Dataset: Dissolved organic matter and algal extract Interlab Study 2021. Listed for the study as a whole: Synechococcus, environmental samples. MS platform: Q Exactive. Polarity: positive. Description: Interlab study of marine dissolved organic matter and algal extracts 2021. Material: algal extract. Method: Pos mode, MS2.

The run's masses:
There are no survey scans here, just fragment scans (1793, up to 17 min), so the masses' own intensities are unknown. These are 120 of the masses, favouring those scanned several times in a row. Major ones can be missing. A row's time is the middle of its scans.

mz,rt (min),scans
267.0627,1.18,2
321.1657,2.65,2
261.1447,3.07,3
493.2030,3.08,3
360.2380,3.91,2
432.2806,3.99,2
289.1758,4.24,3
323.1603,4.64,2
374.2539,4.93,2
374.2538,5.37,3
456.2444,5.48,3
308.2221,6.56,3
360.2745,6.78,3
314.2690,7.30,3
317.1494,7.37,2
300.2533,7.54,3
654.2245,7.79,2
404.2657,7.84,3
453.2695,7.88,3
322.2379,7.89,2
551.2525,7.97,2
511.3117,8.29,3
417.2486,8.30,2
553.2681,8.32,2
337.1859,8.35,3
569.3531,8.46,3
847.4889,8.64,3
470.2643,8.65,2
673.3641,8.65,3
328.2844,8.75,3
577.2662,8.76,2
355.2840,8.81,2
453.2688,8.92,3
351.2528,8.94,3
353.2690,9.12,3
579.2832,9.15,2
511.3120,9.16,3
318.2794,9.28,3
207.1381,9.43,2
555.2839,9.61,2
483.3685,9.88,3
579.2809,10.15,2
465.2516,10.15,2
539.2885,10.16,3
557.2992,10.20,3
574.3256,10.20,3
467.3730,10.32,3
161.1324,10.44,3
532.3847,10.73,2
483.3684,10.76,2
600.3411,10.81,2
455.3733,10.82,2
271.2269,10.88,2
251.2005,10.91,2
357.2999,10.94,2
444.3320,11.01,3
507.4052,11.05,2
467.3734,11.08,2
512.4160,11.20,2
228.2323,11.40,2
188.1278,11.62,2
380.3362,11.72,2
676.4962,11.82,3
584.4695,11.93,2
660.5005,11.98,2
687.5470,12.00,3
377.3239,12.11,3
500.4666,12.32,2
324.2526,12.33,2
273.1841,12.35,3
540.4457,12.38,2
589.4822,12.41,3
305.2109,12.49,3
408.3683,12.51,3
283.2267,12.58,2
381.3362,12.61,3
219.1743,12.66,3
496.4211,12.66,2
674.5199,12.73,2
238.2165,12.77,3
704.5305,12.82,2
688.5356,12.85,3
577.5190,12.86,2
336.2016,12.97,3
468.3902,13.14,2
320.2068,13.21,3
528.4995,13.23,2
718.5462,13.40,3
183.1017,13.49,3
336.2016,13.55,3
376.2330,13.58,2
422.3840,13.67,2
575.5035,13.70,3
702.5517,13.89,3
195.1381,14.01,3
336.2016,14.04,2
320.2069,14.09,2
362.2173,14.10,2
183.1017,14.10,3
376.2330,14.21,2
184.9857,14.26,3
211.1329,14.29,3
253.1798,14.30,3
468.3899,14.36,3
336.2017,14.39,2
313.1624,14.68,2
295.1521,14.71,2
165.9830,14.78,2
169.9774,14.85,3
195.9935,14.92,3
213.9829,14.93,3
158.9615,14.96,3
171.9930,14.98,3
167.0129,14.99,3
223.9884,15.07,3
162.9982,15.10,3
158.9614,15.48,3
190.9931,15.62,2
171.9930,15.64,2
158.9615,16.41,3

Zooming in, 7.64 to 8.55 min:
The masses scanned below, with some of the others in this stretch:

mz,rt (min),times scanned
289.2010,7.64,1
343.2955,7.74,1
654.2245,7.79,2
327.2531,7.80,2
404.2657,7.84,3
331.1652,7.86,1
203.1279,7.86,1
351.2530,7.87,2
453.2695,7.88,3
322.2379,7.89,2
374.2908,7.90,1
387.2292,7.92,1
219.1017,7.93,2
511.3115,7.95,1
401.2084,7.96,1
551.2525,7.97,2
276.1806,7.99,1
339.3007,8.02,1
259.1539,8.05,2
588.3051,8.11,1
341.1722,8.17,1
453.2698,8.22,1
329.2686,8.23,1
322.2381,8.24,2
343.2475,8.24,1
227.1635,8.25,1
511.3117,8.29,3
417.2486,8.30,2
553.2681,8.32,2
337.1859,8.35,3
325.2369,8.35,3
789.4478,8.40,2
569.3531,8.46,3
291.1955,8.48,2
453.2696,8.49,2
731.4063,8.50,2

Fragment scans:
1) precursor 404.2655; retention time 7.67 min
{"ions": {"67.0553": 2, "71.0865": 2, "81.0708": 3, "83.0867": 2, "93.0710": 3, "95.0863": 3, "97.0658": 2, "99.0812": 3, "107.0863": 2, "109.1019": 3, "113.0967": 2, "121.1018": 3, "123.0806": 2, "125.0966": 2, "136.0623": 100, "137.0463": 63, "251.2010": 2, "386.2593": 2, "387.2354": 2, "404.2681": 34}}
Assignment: Likely formula C21H33N5O3 ([M+H]+, ion C21H34N5O3+). Class: Imidazopyrimidines.
Annotated peaks: 404.2681: C21H34N5O3+ precursor; 137.0463: C5H5N4O+; 136.0623: C5H6N5+
Structure candidates for C21H33N5O3 [M+H]+, most likely first: O=C(O)CCCCCCCCCCCCCCC(=O)Nc1ncnc2nc[nH]c12 (in silico) 20%; other 80%

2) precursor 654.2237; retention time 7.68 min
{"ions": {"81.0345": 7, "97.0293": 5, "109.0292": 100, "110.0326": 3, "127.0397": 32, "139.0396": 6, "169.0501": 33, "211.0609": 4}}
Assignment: Likely formula C26H36O18 ([M+NH4]+, ion C26H40NO18+). Class: Organooxygen compounds.
Annotated peaks: 211.0609: C10H11O5+; 169.0501: C8H9O4+; 139.0396: C7H7O3+; 127.0397: C6H7O3+; 109.0292: C6H5O2+; 97.0293: C5H5O2+; 81.0345: C5H5O+
Structure candidates for C26H36O18 [M+NH4]+, most likely first: CC(=O)OCC1OC(OC2(COC(C)=O)OC(CO)C(OC(C)=O)C2OC(C)=O)C(OC(C)=O)C(OC(C)=O)C1OC(C)=O 6%; CC(=O)OCC1OC(OC2C(OC(C)=O)OC(COC(C)=O)C(OC(C)=O)C2OC(C)=O)C(O)C(OC(C)=O)C1OC(C)=O 5%; CC(=O)OCC1OC(OC2C(COC(C)=O)OC(OC(C)=O)C(OC(C)=O)C2OC(C)=O)C(OC(C)=O)C(OC(C)=O)C1O 4%; CC(=O)OCC1OC(OC(C)=O)C(O)C(OC(C)=O)C1OC1OC(COC(C)=O)C(OC(C)=O)C(OC(C)=O)C1OC(C)=O 3%; other 82%

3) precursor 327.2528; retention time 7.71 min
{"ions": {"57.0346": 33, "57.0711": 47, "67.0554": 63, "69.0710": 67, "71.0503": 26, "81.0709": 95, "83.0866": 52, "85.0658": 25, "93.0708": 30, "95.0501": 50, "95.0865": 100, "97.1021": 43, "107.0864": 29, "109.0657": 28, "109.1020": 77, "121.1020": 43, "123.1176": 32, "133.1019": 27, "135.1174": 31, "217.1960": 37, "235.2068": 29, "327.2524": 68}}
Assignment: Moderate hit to Avocadyne Acetate, C#CCCCCCCCCCCCC(O)CC(O)COC(C)=O; C19H34O4 as [M+H]+. The formula is firmer than the structure. Ambiguous: Nephromopsic acid fits too. (Lipids and lipid-like molecules > Fatty Acyls).
Annotated peaks: 327.2524: C19H35O4+ precursor; 109.1020: C8H13+; 107.0864: C8H11+; 97.1021: C7H13+; 95.0865: C7H11+; 95.0501: C6H7O+; 93.0708: C7H9+; 85.0658: C5H9O+; 83.0866: C6H11+; 81.0709: C6H9+; 71.0503: C4H7O+; 69.0710: C5H9+; 67.0554: C5H7+; 57.0711: C4H9+

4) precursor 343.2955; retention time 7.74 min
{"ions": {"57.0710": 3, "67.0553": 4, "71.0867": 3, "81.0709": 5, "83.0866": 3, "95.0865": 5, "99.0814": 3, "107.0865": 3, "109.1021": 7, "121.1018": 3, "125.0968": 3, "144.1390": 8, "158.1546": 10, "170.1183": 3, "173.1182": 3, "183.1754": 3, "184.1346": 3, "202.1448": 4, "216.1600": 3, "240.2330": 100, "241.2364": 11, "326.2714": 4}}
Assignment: Ion formula C19H39N2O3+; adduct and structure open.
Annotated peaks: 326.2714: C19H36NO3+ (NH3 lost); 240.2330: C15H30NO+ (C4H9NO2 lost); 202.1448: C10H20NO3+ (C9H19N lost); 158.1546: C9H20NO+ (C10H19NO2 lost); 144.1390: C8H18NO+ (C11H21NO2 lost); 109.1021: C8H13+; 95.0865: C7H11+; 81.0709: C6H9+

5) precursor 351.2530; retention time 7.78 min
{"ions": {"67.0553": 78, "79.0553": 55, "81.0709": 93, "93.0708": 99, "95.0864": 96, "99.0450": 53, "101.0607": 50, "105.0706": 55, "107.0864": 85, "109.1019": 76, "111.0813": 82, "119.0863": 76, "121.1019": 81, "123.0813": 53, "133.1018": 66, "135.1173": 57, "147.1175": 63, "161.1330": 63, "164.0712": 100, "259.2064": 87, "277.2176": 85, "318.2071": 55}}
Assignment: Ion formula C21H35O4+; adduct and structure open.
Annotated peaks: 277.2176: C18H29O2+ (C3H6O2 lost); 259.2064: C18H27O+ (C3H8O3 lost); 161.1330: C12H17+ (C9H18O4 lost); 147.1175: C11H15+; 119.0863: C9H11+; 111.0813: C7H11O+; 109.1019: C8H13+; 107.0864: C8H11+; 105.0706: C8H9+; 101.0607: C5H9O2+; 99.0450: C5H7O2+; 95.0864: C7H11+; 93.0708: C7H9+; 81.0709: C6H9+; 79.0553: C6H7+; 67.0553: C5H7+

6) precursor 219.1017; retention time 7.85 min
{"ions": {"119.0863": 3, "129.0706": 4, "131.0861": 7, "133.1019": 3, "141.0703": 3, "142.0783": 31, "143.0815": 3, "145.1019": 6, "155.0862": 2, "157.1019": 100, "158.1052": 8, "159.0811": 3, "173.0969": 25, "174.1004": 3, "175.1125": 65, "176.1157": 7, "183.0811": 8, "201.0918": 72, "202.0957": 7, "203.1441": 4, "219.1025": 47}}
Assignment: Ion formula C13H15O3+; adduct and structure open.
Annotated peaks: 219.1025: C13H15O3+ precursor; 201.0918: C13H13O2+ (H2O lost); 183.0811: C13H11O+ (2 H2O lost); 175.1125: C12H15O+ (CO2 lost); 173.0969: C12H13O+ (CH2O2 lost); 157.1019: C12H13+ (CH2O3 lost); 145.1019: C11H13+ (C2H2O3 lost); 142.0783: C11H10+•; 131.0861: C10H11+ (C3H4O3 lost); 129.0706: C10H9+ (C3H6O3 lost)

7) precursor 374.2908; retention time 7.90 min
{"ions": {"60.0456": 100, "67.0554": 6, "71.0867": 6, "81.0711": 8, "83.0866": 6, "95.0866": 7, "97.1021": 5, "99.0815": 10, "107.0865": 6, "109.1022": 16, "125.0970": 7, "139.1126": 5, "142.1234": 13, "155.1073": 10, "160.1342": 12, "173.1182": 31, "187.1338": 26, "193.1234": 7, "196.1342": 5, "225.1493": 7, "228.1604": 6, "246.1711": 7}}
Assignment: Likely formula C20H39NO5 ([M+H]+, ion C20H40NO5+).
Annotated peaks: 246.1711: C12H24NO4+ (C8H16O lost); 228.1604: C12H22NO3+ (C8H18O2 lost); 196.1342: C11H18NO2+; 193.1234: C12H17O2+; 187.1338: C10H19O3+ (C10H21NO2 lost); 173.1182: C9H17O3+; 160.1342: C8H18NO2+; 155.1073: C9H15O2+; 142.1234: C8H16NO+; 139.1126: C9H15O+; 109.1022: C8H13+; 107.0865: C8H11+; 99.0815: C6H11O+; 97.1021: C7H13+; 95.0866: C7H11+; 83.0866: C6H11+; 81.0711: C6H9+; 71.0867: C5H11+; 67.0554: C5H7+; 60.0456: C2H6NO+

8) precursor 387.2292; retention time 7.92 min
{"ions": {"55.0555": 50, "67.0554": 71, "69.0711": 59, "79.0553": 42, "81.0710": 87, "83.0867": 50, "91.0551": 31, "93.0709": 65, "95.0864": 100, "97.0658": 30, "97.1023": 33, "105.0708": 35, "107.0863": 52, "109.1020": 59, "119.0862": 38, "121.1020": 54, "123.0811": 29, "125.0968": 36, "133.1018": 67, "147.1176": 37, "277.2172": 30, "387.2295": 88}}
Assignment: Low-mass fragments fit 147.1176 C11H15+, 119.0862 C9H11+, 109.1020 C8H13+, 107.0863 C8H11+, 105.0708 C8H9+, 97.1023 C7H13+, 97.0658 C6H9O+, 95.0864 C7H11+, 93.0709 C7H9+, 91.0551 C7H7+, 83.0867 C6H11+, 81.0710 C6H9+, 79.0553 C6H7+. Often a marker: 91.0551 (benzyl or tropylium); isomers are possible. No confident formula. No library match.

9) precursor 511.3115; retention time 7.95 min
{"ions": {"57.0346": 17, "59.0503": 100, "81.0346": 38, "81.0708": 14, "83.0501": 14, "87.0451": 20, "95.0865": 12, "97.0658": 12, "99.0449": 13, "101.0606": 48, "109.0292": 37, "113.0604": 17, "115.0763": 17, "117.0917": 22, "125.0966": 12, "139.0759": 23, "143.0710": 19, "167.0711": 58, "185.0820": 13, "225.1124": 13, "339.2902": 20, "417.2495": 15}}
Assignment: Tentative composition C24H47O11+.
Annotated peaks: 417.2495: C21H37O8+; 339.2902: C21H39O3+ (C3H8O8 lost); 185.0820: C9H13O4+; 167.0711: C9H11O3+; 143.0710: C7H11O3+; 139.0759: C8H11O2+; 117.0917: C6H13O2+; 115.0763: C6H11O2+; 113.0604: C6H9O2+; 109.0292: C6H5O2+; 101.0606: C5H9O2+; 99.0449: C5H7O2+; 97.0658: C6H9O+; 95.0865: C7H11+; 87.0451: C4H7O2+; 83.0501: C5H7O+; 81.0708: C6H9+; 81.0346: C5H5O+; 59.0503: C3H7O+; 57.0346: C3H5O+

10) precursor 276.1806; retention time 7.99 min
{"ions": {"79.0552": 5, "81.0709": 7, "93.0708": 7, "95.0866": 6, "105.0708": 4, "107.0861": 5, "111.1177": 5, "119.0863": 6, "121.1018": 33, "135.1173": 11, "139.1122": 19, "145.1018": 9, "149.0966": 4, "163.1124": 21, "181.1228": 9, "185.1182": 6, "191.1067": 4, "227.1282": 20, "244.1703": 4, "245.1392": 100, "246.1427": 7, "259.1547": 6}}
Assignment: Ion formula C13H26NO5+; adduct and structure open.
Annotated peaks: 259.1547: C13H23O5+ (NH3 lost); 245.1392: C12H21O5+ (CH5N lost); 185.1182: C10H17O3+ (C3H9NO2 lost); 181.1228: C11H17O2+; 163.1124: C11H15O+; 149.0966: C10H13O+; 145.1018: C11H13+; 139.1122: C9H15O+ (C4H11NO4 lost); 119.0863: C9H11+; 111.1177: C8H15+ (C5H11NO5 lost); 107.0861: C8H11+; 105.0708: C8H9+; 95.0866: C7H11+ (C6H15NO5 lost); 93.0708: C7H9+; 81.0709: C6H9+ (C7H17NO5 lost); 79.0552: C6H7+

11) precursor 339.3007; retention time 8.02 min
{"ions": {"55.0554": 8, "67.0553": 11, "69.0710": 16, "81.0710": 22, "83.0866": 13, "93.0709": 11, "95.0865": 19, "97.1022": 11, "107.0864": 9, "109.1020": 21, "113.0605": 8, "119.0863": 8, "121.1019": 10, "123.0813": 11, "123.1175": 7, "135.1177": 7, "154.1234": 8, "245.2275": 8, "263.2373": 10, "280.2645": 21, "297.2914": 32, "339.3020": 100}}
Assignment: Formula only (level 4): C20H35NO2, [M+NH4]+.
Annotated peaks: 339.3020: C20H39N2O2+ precursor; 297.2914: C18H37N2O+ (C2H2O lost); 280.2645: C18H34NO+ (C2H5NO lost); 245.2275: C18H29+; 154.1234: C9H16NO+ (C11H23NO lost); 119.0863: C9H11+; 113.0605: C6H9O2+; 109.1020: C8H13+; 107.0864: C8H11+; 97.1022: C7H13+; 95.0865: C7H11+; 93.0709: C7H9+; 83.0866: C6H11+; 81.0710: C6H9+; 69.0710: C5H9+; 67.0553: C5H7+; 55.0554: C4H7+

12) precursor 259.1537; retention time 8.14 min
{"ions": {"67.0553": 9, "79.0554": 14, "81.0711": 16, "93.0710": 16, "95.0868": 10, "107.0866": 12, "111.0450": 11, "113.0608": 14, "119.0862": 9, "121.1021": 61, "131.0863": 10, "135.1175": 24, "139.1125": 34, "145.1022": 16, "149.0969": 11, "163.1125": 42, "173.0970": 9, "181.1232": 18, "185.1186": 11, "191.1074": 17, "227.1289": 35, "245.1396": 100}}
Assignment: Likely formula C13H22O5 ([M+H]+, ion C13H23O5+).
Annotated peaks: 245.1396: C12H21O5+ (CH2 lost); 227.1289: C12H19O4+ (CH4O lost); 191.1074: C12H15O2+; 185.1186: C10H17O3+ (C3H6O2 lost); 181.1232: C11H17O2+ (C2H6O3 lost); 173.0970: C12H13O+; 163.1125: C11H15O+; 149.0969: C10H13O+; 145.1022: C11H13+; 139.1125: C9H15O+ (C4H8O4 lost); 131.0863: C10H11+; 119.0862: C9H11+; 113.0608: C6H9O2+ (C7H14O3 lost); 111.0450: C6H7O2+ (C7H16O3 lost); 107.0866: C8H11+ (C5H12O5 lost); 95.0868: C7H11+ (C6H12O5 lost); 93.0710: C7H9+ (C6H14O5 lost); 81.0711: C6H9+ (C7H14O5 lost); 79.0554: C6H7+ (C7H16O5 lost); 67.0553: C5H7+ (C8H16O5 lost)

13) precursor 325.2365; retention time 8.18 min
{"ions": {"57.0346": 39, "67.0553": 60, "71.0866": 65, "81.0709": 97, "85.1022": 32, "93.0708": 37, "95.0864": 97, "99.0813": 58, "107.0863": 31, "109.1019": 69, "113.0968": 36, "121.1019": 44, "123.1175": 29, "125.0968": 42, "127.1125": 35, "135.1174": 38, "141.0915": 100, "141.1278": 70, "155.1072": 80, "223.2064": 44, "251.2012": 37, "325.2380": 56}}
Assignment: Ion formula C19H33O4+; adduct and structure open.
Annotated peaks: 325.2380: C19H33O4+ precursor; 251.2012: C16H27O2+ (C3H6O2 lost); 223.2064: C15H27O+ (C4H6O3 lost); 155.1072: C9H15O2+ (C10H18O2 lost); 141.1278: C9H17O+ (C10H16O3 lost); 141.0915: C8H13O2+ (C11H20O2 lost); 127.1125: C8H15O+ (C11H18O3 lost); 113.0968: C7H13O+; 109.1019: C8H13+; 107.0863: C8H11+; 99.0813: C6H11O+; 95.0864: C7H11+; 93.0708: C7H9+; 85.1022: C6H13+; 81.0709: C6H9+; 71.0866: C5H11+; 67.0553: C5H7+; 57.0346: C3H5O+

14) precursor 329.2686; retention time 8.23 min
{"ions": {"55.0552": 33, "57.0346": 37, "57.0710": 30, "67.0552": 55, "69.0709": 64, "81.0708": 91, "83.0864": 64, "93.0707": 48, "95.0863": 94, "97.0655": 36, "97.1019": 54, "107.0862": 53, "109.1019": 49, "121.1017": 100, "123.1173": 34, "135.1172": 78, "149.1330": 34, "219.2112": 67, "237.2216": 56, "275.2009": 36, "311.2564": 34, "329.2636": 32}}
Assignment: [M+H]+ of MG 16:1, C19H36O4.
Annotated peaks: 219.2112: C16H27+; 149.1330: C11H17+; 109.1019: C8H13+; 107.0862: C8H11+; 97.1019: C7H13+; 97.0655: C6H9O+; 95.0863: C7H11+; 93.0707: C7H9+; 83.0864: C6H11+; 81.0708: C6H9+; 69.0709: C5H9+; 67.0552: C5H7+; 57.0710: C4H9+; 57.0346: C3H5O+; 55.0552: C4H7+

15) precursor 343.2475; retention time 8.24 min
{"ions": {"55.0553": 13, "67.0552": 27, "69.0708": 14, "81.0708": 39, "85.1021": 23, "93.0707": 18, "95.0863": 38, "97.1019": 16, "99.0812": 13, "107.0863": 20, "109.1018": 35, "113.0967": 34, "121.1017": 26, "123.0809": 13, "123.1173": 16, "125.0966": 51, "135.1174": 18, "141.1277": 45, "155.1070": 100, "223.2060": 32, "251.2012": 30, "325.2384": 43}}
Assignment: Likely formula C19H34O5 ([M+H]+, ion C19H35O5+).
Annotated peaks: 325.2384: C19H33O4+ (H2O lost); 251.2012: C16H27O2+ (C3H8O3 lost); 155.1070: C9H15O2+ (C10H20O3 lost); 141.1277: C9H17O+; 113.0967: C7H13O+; 109.1018: C8H13+; 107.0863: C8H11+; 99.0812: C6H11O+; 97.1019: C7H13+; 95.0863: C7H11+; 93.0707: C7H9+; 85.1021: C6H13+; 81.0708: C6H9+; 69.0708: C5H9+; 67.0552: C5H7+; 55.0553: C4H7+

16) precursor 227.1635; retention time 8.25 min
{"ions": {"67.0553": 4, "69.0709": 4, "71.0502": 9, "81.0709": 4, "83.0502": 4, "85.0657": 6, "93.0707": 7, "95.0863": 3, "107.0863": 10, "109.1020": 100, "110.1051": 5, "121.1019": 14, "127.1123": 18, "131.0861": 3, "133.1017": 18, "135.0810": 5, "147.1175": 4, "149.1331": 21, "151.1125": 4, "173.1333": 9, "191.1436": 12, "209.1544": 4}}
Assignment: Level 3: related to the [M+H]+ ion of 6-[(2Z)-pent-2-en-1-yl]oxan-2-one, CCC=CCC1CCCC(=O)O1, with +C3H6O (+58.0419 Da). 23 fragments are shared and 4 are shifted. So [M+H]+ of C13H22O3. The formula is firmer than the structure.
Annotated peaks: 209.1544: C13H21O2+ (H2O lost); 191.1436: C13H19O+ (2 H2O lost); 151.1125: C10H15O+ (C3H8O2 lost); 147.1175: C11H15+; 127.1123: C8H15O+ (C5H8O2 lost); 109.1020: C8H13+ (C5H10O3 lost); 107.0863: C8H11+ (C5H12O3 lost); 95.0863: C7H11+ (C6H12O3 lost); 93.0707: C7H9+ (C6H14O3 lost); 85.0657: C5H9O+ (C8H14O2 lost); 83.0502: C5H7O+ (C8H16O2 lost); 81.0709: C6H9+ (C7H14O3 lost); 71.0502: C4H7O+ (C9H16O2 lost); 69.0709: C5H9+ (C8H14O3 lost); 67.0553: C5H7+ (C8H16O3 lost)

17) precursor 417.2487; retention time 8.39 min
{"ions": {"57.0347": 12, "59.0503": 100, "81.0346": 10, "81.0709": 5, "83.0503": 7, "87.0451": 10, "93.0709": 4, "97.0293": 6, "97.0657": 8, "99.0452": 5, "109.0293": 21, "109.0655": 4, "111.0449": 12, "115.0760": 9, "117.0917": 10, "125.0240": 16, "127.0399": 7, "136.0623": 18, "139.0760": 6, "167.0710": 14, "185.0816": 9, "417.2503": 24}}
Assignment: Tentative composition C21H37O8+.
Annotated peaks: 417.2503: C21H37O8+ precursor; 185.0816: C9H13O4+; 167.0710: C9H11O3+; 139.0760: C8H11O2+; 127.0399: C6H7O3+; 125.0240: C6H5O3+; 117.0917: C6H13O2+; 115.0760: C6H11O2+; 111.0449: C6H7O2+; 109.0655: C7H9O+; 109.0293: C6H5O2+; 99.0452: C5H7O2+; 97.0657: C6H9O+; 97.0293: C5H5O2+; 93.0709: C7H9+; 87.0451: C4H7O2+; 83.0503: C5H7O+; 81.0709: C6H9+; 81.0346: C5H5O+; 59.0503: C3H7O+; 57.0347: C3H5O+

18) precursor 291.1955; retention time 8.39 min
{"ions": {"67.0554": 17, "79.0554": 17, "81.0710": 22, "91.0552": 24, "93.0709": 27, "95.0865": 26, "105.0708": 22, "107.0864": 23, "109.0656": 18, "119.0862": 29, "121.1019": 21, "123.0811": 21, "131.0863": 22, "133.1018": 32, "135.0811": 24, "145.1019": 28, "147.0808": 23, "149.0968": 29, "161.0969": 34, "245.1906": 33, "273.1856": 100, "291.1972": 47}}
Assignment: Ion formula C18H27O3+; adduct and structure open.
Annotated peaks: 291.1972: C18H27O3+ precursor; 273.1856: C18H25O2+ (H2O lost); 245.1906: C17H25O+ (CH2O2 lost); 161.0969: C11H13O+ (C7H14O2 lost); 149.0968: C10H13O+ (C8H14O2 lost); 147.0808: C10H11O+ (C8H16O2 lost); 145.1019: C11H13+ (C7H14O3 lost); 135.0811: C9H11O+ (C9H16O2 lost); 131.0863: C10H11+ (C8H16O3 lost); 119.0862: C9H11+ (C9H16O3 lost); 109.0656: C7H9O+ (C11H18O2 lost); 107.0864: C8H11+ (C10H16O3 lost); 105.0708: C8H9+ (C10H18O3 lost); 95.0865: C7H11+ (C11H16O3 lost); 93.0709: C7H9+ (C11H18O3 lost); 91.0552: C7H7+; 81.0710: C6H9+; 79.0554: C6H7+; 67.0554: C5H7+

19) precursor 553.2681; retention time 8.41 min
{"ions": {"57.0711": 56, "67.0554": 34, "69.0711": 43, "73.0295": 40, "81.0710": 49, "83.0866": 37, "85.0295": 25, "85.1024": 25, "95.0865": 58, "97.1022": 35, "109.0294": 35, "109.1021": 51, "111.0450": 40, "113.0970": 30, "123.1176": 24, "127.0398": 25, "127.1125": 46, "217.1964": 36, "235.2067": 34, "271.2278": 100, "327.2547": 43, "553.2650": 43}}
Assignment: Low-mass fragments fit 127.1125 C8H15O+, 127.0398 C6H7O3+, 113.0970 C7H13O+, 111.0450 C6H7O2+, 109.1021 C8H13+, 109.0294 C6H5O2+, 97.1022 C7H13+, 95.0865 C7H11+, 85.1024 C6H13+, 85.0295 C4H5O2+, 83.0866 C6H11+, 81.0710 C6H9+, 73.0295 C3H5O2+. No confident formula. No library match.

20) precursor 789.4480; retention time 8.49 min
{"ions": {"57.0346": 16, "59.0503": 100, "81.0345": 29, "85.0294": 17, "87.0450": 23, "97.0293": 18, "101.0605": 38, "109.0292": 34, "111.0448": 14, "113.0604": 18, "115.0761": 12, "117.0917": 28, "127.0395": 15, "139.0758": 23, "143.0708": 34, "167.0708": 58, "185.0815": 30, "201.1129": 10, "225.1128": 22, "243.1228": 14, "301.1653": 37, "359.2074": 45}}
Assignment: Low-mass fragments fit 127.0395 C6H7O3+, 117.0917 C6H13O2+, 115.0761 C6H11O2+, 113.0604 C6H9O2+, 111.0448 C6H7O2+, 109.0292 C6H5O2+, 101.0605 C5H9O2+, 97.0293 C5H5O2+, 87.0450 C4H7O2+, 85.0294 C4H5O2+, 81.0345 C5H5O+. No confident formula. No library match.

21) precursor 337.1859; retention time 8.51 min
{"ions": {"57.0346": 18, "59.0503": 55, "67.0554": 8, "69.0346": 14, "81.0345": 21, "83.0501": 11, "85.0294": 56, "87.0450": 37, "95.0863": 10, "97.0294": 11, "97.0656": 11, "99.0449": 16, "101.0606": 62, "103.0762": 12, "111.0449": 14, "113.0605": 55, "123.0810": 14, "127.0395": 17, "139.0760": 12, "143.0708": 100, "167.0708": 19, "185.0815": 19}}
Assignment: Likely formula C15H28O8 ([M+H]+, ion C15H29O8+). This scan alone may not settle the call.
Annotated peaks: 185.0815: C9H13O4+; 167.0708: C9H11O3+; 143.0708: C7H11O3+ (C8H18O5 lost); 139.0760: C8H11O2+; 127.0395: C6H7O3+; 113.0605: C6H9O2+; 111.0449: C6H7O2+; 103.0762: C5H11O2+; 101.0606: C5H9O2+; 99.0449: C5H7O2+; 97.0656: C6H9O+; 97.0294: C5H5O2+; 95.0863: C7H11+; 87.0450: C4H7O2+; 85.0294: C4H5O2+; 83.0501: C5H7O+; 81.0345: C5H5O+; 69.0346: C4H5O+; 67.0554: C5H7+; 59.0503: C3H7O+; 57.0346: C3H5O+

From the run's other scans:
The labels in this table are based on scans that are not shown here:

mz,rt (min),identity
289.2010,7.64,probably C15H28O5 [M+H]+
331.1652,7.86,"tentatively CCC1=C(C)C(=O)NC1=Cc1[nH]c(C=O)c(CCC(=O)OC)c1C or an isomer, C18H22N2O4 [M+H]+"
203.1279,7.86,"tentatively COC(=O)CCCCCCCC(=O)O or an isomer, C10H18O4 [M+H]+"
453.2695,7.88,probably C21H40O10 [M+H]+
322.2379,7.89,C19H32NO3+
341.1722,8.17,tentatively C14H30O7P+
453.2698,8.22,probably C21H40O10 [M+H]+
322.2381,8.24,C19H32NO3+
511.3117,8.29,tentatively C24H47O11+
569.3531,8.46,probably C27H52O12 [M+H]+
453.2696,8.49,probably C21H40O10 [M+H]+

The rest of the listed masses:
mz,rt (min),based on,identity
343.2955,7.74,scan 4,C19H39N2O3+
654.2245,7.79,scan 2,probably C26H36O18 [M+NH4]+
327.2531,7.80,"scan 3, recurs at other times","tentatively Avocadyne Acetate or an isomer, C19H34O4 [M+H]+ (perhaps background, or a peak's tail)"
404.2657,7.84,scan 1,probably C21H33N5O3 [M+H]+
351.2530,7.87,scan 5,C21H35O4+
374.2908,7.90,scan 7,probably C20H39NO5 [M+H]+
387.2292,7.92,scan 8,unlabelled
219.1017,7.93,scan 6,C13H15O3+
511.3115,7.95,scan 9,tentatively C24H47O11+
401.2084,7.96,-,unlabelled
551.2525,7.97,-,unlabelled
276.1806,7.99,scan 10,C13H26NO5+
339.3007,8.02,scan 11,probably C20H35NO2 [M+NH4]+
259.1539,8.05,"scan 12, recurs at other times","probably C13H22O5 [M+H]+ (perhaps background, or a peak's tail)"
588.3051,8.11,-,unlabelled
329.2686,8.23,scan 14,"MG 16:1, C19H36O4 [M+H]+"
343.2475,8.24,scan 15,probably C19H34O5 [M+H]+
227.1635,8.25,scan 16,probably C13H22O3 [M+H]+
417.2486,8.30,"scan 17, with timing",probably [M+H-2H2O]+ of the molecule that gives 453.2698 (C21H40O10)
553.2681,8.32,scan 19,unlabelled
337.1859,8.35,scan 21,probably C15H28O8 [M+H]+
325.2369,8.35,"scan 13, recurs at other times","C19H33O4+ (perhaps background, or a peak's tail)"
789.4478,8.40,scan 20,unlabelled
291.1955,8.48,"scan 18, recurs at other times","C18H27O3+ (perhaps background, or a peak's tail)"
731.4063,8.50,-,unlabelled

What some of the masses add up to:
- At 8.22 min, 2 masses probably come from one molecule, C21H40O10: 453.2698 [M+H]+ and 417.2486 [M+H-2H2O]+.